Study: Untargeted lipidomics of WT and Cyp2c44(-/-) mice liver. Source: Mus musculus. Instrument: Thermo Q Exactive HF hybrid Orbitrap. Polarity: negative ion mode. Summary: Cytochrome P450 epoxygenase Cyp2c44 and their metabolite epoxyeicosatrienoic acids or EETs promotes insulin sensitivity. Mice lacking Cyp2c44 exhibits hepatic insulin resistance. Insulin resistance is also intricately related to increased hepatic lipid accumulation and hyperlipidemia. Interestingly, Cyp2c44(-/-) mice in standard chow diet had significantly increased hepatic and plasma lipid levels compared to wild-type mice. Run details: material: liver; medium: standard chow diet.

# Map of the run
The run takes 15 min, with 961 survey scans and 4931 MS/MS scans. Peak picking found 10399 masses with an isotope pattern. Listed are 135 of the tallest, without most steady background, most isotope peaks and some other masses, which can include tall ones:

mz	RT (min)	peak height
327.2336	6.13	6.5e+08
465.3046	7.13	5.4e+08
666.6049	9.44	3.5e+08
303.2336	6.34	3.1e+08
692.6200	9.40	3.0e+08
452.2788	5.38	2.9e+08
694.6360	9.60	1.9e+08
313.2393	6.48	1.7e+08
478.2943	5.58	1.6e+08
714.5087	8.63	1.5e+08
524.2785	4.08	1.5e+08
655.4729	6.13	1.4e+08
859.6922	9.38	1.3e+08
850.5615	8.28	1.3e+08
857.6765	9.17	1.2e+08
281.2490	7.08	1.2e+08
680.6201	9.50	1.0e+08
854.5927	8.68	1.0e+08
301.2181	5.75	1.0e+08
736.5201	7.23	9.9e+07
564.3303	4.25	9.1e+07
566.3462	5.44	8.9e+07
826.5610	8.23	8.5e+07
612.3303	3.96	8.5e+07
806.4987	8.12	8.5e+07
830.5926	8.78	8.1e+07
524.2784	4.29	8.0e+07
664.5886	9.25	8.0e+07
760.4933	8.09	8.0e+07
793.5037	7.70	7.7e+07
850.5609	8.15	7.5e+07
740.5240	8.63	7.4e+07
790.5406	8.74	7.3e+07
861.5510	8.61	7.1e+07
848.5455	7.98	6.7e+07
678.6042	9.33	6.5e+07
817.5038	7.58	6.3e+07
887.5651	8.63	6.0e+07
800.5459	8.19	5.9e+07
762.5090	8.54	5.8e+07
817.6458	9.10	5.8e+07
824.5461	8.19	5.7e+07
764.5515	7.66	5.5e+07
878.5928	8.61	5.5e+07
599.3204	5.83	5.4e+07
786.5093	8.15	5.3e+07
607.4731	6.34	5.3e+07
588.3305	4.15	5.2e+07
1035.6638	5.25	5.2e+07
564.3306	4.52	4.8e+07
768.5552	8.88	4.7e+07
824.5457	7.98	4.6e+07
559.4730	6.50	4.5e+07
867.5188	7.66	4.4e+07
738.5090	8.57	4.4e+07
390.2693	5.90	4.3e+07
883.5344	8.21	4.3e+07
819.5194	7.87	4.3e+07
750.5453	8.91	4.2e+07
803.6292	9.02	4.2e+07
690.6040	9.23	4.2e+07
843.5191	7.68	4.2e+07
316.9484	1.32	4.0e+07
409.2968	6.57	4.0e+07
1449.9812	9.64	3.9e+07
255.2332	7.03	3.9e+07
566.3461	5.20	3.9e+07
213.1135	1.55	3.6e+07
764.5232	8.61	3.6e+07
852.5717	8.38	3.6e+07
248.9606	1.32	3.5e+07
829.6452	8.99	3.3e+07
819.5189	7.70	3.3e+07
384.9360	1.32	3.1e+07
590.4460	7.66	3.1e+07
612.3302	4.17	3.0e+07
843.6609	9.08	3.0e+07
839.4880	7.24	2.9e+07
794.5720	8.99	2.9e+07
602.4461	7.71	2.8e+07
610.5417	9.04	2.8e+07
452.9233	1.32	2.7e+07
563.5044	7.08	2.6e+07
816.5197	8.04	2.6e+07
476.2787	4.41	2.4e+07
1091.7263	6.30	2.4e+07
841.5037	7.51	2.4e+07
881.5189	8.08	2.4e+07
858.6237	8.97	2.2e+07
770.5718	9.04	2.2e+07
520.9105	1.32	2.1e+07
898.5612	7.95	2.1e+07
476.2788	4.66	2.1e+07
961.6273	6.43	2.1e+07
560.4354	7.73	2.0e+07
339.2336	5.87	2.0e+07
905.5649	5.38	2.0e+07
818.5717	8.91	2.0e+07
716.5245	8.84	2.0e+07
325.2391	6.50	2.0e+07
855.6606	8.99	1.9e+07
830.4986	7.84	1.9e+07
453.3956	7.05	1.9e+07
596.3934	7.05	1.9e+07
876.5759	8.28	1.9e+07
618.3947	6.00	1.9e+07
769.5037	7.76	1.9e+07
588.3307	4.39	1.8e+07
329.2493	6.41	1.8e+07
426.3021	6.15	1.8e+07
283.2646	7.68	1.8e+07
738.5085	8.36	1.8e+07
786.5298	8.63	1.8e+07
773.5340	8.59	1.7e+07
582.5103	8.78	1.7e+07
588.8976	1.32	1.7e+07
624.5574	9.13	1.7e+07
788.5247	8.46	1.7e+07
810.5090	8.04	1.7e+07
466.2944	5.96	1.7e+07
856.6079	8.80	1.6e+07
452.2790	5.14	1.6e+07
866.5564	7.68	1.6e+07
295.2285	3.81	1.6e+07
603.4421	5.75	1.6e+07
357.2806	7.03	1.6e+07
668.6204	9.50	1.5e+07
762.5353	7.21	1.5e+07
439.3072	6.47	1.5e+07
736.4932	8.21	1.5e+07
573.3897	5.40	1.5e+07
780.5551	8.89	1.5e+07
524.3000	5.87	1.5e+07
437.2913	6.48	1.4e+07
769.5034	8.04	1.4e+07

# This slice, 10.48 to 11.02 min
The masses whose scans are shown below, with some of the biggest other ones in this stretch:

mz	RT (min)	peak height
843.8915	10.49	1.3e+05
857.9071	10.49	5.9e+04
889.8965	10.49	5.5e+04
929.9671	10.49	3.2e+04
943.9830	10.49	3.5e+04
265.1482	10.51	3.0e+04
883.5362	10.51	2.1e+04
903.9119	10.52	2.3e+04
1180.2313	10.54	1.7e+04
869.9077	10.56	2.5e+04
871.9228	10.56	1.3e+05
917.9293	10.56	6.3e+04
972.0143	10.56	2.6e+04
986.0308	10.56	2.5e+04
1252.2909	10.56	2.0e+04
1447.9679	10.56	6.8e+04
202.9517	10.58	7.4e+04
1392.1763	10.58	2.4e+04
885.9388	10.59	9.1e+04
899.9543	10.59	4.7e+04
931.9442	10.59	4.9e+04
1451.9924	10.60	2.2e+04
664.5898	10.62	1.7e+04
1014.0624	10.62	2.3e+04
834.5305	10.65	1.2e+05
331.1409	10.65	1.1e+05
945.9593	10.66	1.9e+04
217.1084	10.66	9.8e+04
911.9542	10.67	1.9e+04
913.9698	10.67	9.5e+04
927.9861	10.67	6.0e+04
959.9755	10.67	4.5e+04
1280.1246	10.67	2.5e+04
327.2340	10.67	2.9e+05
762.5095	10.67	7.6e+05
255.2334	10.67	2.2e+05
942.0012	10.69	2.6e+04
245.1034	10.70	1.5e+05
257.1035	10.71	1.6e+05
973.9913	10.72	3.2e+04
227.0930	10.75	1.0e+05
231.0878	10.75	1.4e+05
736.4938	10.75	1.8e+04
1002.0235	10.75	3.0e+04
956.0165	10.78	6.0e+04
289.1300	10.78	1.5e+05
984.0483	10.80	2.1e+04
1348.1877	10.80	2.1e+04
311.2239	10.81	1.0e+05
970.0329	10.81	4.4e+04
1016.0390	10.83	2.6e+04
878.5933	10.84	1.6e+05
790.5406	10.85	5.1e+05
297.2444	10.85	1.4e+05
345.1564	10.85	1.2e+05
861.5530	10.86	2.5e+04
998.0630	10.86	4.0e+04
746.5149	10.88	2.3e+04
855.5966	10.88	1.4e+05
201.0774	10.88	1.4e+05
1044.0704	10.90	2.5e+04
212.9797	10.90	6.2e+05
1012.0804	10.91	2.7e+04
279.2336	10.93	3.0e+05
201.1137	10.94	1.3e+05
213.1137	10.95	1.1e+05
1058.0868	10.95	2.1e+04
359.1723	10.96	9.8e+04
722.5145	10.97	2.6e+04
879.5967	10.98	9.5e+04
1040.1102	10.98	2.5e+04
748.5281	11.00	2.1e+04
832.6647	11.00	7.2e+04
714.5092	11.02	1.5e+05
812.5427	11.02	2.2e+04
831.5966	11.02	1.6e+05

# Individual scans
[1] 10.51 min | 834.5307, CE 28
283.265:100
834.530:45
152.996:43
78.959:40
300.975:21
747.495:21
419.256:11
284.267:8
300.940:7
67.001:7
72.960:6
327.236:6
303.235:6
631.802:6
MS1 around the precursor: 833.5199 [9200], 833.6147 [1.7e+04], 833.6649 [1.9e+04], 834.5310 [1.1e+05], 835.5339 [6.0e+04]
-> The ion is C46H77NO10P-. Likely class: Glycerophospholipids.
Peak assignments:
  78.959 O3P-
  152.996 C3H6O5P-
  283.265 C18H35O2-
  300.975 C10H6O9P-
  419.256 C21H40O6P-
  834.530 precursor

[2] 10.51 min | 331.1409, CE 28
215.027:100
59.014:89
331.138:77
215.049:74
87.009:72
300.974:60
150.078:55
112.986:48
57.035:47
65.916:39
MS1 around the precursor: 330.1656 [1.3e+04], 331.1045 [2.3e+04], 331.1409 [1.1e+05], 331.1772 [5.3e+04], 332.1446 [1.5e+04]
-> Ion formula probably C15H23O8-. This scan alone may not settle the call.

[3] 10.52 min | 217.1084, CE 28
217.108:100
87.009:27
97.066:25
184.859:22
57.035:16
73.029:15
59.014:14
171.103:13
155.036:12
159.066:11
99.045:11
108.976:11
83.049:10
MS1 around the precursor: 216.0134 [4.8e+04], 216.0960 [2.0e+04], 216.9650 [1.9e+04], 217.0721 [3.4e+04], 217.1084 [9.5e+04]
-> The ion is C10H17O5-.
Peak assignments:
  57.035 C3H5O-
  59.014 C2H3O2-
  73.029 C3H5O2-
  83.049 C5H7O-
  87.009 C3H3O3-
  97.066 C6H9O-
  99.045 C5H7O2-
  155.036 C7H7O4-
  159.066 C7H11O4- loss of C3H6O
  171.103 C9H15O3- loss of CH2O2
  217.108 precursor

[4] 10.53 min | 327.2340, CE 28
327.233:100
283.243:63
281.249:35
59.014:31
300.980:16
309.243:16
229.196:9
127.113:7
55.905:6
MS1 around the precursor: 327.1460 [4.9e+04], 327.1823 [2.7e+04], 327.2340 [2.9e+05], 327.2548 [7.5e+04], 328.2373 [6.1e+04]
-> The ion is C22H31O2-. Possibly formed in the source.
Peak assignments:
  59.014 C2H3O2-
  127.113 C8H15O-
  229.196 C17H25- loss of C5H6O2
  283.243 C21H31- loss of CO2
  327.233 precursor

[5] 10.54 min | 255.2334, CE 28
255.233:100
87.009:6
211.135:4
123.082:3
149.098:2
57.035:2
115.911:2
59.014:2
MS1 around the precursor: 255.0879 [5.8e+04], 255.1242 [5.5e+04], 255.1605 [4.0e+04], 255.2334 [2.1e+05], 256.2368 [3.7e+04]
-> The ion is C16H31O2-. Possibly formed in the source.

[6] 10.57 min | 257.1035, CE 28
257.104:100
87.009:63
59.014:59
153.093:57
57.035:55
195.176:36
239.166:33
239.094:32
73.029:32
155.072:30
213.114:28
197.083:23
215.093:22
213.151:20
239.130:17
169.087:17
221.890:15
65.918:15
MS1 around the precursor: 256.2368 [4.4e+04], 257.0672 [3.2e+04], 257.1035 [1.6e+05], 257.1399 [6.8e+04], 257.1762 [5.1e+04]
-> The ion is C12H17O6-.
Peak assignments:
  57.035 C3H5O-
  59.014 C2H3O2-
  73.029 C3H5O2-
  87.009 C3H3O3-
  153.093 C9H13O2-
  155.072 C8H11O3-
  169.087 C9H13O3- loss of C3H4O3
  197.083 C10H13O4- loss of C2H4O2
  213.114 C11H17O4- loss of CO2
  215.093 C10H15O5- loss of C2H2O
  239.094 C12H15O5- loss of H2O
  257.104 precursor

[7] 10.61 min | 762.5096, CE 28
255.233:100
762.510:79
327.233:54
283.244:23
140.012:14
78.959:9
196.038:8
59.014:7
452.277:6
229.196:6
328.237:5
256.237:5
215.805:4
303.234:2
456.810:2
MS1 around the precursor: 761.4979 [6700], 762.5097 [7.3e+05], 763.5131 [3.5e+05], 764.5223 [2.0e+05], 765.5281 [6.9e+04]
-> Lipid: PE 16:0_22:6 (C43H74NO8P, [M-H]-).
Peak assignments:
  59.014 C2H3O2-
  78.959 O3P-
  140.012 C2H7NO4P-
  196.038 C5H11NO5P-
  229.196 C17H25-
  255.233 C16H31O2-
  283.244 C21H31-
  327.233 C22H31O2-
  762.510 precursor

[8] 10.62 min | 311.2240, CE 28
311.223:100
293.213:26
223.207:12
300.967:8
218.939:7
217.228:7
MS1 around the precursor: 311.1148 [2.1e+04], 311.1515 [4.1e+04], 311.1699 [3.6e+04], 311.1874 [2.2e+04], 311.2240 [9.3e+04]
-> C18H31O4-; most likely C18H32O4 as [M-H]-. No structure assigned. The spectrum may be mixed.
Peak assignments:
  223.207 C15H27O- loss of C3H4O3
  293.213 C18H29O3- loss of H2O
  311.223 precursor

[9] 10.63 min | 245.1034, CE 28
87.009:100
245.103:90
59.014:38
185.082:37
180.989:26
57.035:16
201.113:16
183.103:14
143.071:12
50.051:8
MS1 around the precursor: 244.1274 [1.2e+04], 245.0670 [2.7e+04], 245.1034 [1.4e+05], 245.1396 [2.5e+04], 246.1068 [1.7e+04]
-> The ion is C11H17O6-.
Peak assignments:
  57.035 C3H5O-
  59.014 C2H3O2-
  87.009 C3H3O3-
  143.071 C7H11O3-
  183.103 C10H15O3- loss of CH2O3
  185.082 C9H13O4- loss of C2H4O2
  201.113 C10H17O4- loss of CO2
  245.103 precursor

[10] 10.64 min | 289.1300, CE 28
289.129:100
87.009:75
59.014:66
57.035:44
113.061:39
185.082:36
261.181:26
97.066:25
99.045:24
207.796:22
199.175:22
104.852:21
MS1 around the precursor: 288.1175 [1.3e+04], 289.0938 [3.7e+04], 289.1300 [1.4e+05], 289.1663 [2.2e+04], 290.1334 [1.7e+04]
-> Ion formula probably C13H21O7-.
Peak assignments:
  57.035 C3H5O-
  59.014 C2H3O2-
  87.009 C3H3O3-
  97.066 C6H9O-
  99.045 C5H7O2-
  113.061 C6H9O2-
  185.082 C9H13O4-
  289.129 precursor

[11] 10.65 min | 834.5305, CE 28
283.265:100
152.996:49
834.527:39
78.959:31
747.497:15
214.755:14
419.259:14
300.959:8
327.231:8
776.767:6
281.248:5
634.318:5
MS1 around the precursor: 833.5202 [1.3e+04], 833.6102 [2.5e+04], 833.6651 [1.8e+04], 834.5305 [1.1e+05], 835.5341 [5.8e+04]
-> [M-H]- of PS 18:0_22:6, C46H78NO10P (rule-based lipid annotation). Double-bond positions are not determined.
Peak assignments:
  78.959 O3P-
  152.996 C3H6O5P-
  281.248 C18H33O2-
  283.265 C18H35O2-
  327.231 C15H36O5P-
  634.318 C33H49NO9P-
  747.497 C43H72O8P- loss of C3H5NO2
  834.527 precursor

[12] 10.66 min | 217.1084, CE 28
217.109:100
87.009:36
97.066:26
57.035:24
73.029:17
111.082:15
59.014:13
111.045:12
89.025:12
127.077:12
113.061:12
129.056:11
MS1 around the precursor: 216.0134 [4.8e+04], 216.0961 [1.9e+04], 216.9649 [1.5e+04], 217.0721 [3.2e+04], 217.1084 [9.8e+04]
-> The ion is C10H17O5-.
Peak assignments:
  57.035 C3H5O-
  59.014 C2H3O2-
  73.029 C3H5O2-
  87.009 C3H3O3-
  89.025 C3H5O3-
  97.066 C6H9O-
  111.045 C6H7O2-
  111.082 C7H11O-
  113.061 C6H9O2-
  127.077 C7H11O2- loss of C3H6O3
  129.056 C6H9O3- loss of C4H8O2
  217.109 precursor

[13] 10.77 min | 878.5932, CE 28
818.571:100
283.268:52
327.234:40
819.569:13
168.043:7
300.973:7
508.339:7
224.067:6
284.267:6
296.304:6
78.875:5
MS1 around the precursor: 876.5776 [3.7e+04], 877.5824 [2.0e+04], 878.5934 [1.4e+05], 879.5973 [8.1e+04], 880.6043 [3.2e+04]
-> C49H85NO10P-; most likely C48H84NO8P as [M+HCOO]-. No structure assigned. This scan alone may not settle the call.
Peak assignments:
  168.043 C4H11NO4P-
  327.234 C22H31O2-
  818.571 C47H81NO8P- loss of C2H4O2

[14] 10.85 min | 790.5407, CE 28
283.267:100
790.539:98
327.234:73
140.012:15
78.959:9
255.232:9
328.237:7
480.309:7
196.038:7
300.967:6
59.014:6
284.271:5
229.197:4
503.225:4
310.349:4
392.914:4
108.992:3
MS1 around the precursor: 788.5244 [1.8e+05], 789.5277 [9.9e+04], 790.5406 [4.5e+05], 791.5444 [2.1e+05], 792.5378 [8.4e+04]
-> The ion is C45H77NO8P-.

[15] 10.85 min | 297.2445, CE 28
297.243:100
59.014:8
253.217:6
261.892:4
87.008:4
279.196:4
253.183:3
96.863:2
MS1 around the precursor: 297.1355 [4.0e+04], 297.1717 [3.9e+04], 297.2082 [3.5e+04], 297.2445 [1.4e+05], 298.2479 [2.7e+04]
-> Ion formula probably C18H33O3-. This scan alone may not settle the call. The spectrum may be mixed.
Peak assignments:
  59.014 C2H3O2-
  87.008 C3H3O3-
  253.217 C16H29O2- loss of C2H4O
  297.243 precursor

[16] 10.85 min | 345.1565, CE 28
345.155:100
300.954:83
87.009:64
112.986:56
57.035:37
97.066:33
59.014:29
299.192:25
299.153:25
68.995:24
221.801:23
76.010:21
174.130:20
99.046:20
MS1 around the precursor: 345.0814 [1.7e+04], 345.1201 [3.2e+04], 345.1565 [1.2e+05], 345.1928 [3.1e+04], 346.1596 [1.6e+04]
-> Ion formula probably C16H25O8-. This scan alone may not settle the call.

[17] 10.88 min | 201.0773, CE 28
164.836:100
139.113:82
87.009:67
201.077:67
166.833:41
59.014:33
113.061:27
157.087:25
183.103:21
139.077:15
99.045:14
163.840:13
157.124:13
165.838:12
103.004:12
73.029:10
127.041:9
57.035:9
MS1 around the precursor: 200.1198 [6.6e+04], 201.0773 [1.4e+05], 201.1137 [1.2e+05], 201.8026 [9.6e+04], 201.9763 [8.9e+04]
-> Ion formula probably C9H13O5-. This spectrum alone may not be enough to confirm it. The spectrum may be mixed.

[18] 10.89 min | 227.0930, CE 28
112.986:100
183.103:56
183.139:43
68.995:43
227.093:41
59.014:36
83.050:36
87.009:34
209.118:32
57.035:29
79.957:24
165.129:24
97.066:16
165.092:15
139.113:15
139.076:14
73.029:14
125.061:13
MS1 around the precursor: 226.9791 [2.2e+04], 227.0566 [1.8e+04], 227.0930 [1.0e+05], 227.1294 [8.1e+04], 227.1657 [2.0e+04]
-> Ion formula probably C11H15O5-. The spectrum may be mixed.

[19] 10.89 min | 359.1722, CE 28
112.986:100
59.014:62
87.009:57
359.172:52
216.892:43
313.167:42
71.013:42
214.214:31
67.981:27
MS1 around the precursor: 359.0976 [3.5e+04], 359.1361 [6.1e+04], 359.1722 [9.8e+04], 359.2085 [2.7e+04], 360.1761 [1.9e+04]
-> Ion formula probably C17H27O8-. The spectrum may be mixed.

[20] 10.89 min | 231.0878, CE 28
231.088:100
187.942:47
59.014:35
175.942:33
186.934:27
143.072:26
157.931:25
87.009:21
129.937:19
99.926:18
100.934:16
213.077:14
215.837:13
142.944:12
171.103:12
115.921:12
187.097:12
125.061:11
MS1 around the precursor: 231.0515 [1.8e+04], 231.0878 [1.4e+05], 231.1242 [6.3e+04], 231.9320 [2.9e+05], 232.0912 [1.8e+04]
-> Ion formula probably C10H15O6-. This spectrum alone may not be enough to confirm it.

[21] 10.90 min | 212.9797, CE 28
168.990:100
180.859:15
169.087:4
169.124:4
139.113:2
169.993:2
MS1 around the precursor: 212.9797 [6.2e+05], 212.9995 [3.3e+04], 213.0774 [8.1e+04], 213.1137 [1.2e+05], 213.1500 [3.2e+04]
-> [M-H]- of C4HF7O2; best candidate, uncertain: PFBA, O=C(O)C(F)(F)C(F)(F)C(F)(F)F. Likely class: Alkyl halides.
Peak assignments:
  168.990 C3F7- loss of CO2
Structure candidates for C4HF7O2 [M-H]-, most likely first:
  0.58 PFBA, O=C(O)C(F)(F)C(F)(F)C(F)(F)F
  0.42 none of these

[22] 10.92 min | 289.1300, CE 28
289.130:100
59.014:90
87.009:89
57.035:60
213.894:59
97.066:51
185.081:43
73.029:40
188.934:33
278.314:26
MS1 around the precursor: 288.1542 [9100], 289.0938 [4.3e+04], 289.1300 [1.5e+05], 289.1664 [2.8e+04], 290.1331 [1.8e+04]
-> Ion formula probably C13H21O7-.
Peak assignments:
  57.035 C3H5O-
  59.014 C2H3O2-
  73.029 C3H5O2-
  87.009 C3H3O3-
  97.066 C6H9O-
  185.081 C9H13O4-
  289.130 precursor

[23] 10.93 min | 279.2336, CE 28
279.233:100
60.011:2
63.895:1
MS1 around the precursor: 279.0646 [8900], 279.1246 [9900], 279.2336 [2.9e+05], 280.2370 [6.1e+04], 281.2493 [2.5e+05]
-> Ion formula probably C18H31O2-. This scan alone may not settle the call.

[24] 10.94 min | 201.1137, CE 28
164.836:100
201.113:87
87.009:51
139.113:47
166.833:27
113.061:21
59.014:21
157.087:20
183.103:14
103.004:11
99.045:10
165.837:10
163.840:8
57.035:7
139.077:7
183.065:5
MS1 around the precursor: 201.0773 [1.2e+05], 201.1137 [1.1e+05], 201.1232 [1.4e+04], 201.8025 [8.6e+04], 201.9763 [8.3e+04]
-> The ion is C10H17O4-. The spectrum may be mixed.
Peak assignments:
  57.035 C3H5O-
  59.014 C2H3O2-
  87.009 C3H3O3-
  99.045 C5H7O2-
  103.004 C3H3O4- loss of C7H14
  113.061 C6H9O2- loss of C4H8O2
  139.077 C8H11O2- loss of C2H6O2
  139.113 C9H15O- loss of CH2O3
  157.087 C8H13O3- loss of C2H4O
  183.103 C10H15O3- loss of H2O
  201.113 precursor

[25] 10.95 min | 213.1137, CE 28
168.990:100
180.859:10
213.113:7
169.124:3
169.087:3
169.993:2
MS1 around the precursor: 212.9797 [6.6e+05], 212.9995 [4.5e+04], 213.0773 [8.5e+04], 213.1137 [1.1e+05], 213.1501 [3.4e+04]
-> Ion formula probably C11H17O4-. Another ion of the same compound would help confirm this. Some main peaks are unassigned, so the spectrum may be mixed. The spectrum may be mixed.

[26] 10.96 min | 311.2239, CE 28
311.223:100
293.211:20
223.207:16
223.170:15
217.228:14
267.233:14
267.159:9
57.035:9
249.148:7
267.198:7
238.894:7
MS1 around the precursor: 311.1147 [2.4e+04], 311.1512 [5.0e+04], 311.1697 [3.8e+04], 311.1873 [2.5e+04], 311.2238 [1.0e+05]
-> C18H31O4-; most likely C18H32O4 as [M-H]-. No structure assigned. The spectrum may be mixed.

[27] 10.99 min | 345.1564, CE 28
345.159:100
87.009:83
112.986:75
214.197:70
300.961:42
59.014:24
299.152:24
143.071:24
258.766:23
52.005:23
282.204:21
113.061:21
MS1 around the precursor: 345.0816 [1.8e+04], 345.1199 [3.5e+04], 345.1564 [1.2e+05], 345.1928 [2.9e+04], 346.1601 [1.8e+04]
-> Low-mass fragments fit 113.061 C6H9O2-, 87.009 C3H3O3-, 59.014 C2H3O2-. Formula: undetermined. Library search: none.

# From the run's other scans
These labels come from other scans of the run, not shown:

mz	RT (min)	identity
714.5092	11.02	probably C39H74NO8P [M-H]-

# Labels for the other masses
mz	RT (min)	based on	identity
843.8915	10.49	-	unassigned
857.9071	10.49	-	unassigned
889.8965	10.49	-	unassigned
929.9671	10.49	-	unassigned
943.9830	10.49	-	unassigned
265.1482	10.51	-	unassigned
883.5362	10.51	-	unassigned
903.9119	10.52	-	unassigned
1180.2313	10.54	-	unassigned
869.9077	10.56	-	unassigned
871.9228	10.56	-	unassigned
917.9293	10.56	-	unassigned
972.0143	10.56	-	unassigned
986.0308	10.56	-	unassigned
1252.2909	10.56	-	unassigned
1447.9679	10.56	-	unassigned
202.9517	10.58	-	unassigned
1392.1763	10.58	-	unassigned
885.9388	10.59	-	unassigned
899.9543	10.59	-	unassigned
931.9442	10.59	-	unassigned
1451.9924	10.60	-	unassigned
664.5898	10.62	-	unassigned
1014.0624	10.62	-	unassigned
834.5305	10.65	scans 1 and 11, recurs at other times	PS 18:0_22:6, C46H78NO10P [M-H]- (perhaps background, or a peak's tail)
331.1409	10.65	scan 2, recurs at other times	tentatively C15H23O8- (perhaps background, or a peak's tail)
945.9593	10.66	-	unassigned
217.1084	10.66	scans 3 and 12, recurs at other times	C10H17O5- (perhaps background, or a peak's tail)
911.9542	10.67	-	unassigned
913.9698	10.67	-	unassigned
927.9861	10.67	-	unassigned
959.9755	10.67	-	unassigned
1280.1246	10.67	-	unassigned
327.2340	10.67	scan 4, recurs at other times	C22H31O2- (perhaps background, or a peak's tail)
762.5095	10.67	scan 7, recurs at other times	PE 16:0_22:6, C43H74NO8P [M-H]- (perhaps background, or a peak's tail)
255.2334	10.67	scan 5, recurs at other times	probably C16H31O2- (perhaps background, or a peak's tail)
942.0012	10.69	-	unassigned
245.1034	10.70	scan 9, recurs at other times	C11H17O6- (perhaps background, or a peak's tail)
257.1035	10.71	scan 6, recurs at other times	C12H17O6- (perhaps background, or a peak's tail)
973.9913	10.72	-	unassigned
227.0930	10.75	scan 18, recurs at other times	tentatively C11H15O5- (the spectrum may be mixed) (perhaps background, or a peak's tail)
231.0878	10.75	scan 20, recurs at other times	tentatively C10H15O6- (perhaps background, or a peak's tail)
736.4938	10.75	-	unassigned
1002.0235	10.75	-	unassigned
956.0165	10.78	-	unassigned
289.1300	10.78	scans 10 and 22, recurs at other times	tentatively C13H21O7- (perhaps background, or a peak's tail)
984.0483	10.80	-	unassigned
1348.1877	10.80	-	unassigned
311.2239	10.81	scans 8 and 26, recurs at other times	probably C18H32O4 [M-H]- (the spectrum may be mixed) (perhaps background, or a peak's tail)
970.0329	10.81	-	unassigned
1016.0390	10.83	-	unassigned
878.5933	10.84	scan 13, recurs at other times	probably C48H84NO8P [M+HCOO]- (perhaps background, or a peak's tail)
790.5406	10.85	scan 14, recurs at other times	probably C45H77NO8P- (perhaps background, or a peak's tail)
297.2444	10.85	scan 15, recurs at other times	tentatively C18H33O3- (the spectrum may be mixed) (perhaps background, or a peak's tail)
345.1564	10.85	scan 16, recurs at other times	tentatively C16H25O8- (perhaps background, or a peak's tail)
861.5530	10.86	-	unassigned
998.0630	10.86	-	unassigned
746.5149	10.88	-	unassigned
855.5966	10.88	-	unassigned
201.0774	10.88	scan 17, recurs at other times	tentatively C9H13O5- (the spectrum may be mixed) (perhaps background, or a peak's tail)
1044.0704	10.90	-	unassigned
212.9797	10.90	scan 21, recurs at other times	tentatively PFBA, C4HF7O2 [M-H]-, usually a lab contaminant (perhaps background, or a peak's tail)
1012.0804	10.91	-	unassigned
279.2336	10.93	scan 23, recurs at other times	tentatively C18H31O2- (perhaps background, or a peak's tail)
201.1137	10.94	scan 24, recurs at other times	C10H17O4- (the spectrum may be mixed) (perhaps background, or a peak's tail)
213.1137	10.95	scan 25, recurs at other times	tentatively C11H17O4- (the spectrum may be mixed) (perhaps background, or a peak's tail)
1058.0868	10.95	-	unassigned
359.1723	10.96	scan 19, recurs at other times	tentatively C17H27O8- (the spectrum may be mixed) (perhaps background, or a peak's tail)
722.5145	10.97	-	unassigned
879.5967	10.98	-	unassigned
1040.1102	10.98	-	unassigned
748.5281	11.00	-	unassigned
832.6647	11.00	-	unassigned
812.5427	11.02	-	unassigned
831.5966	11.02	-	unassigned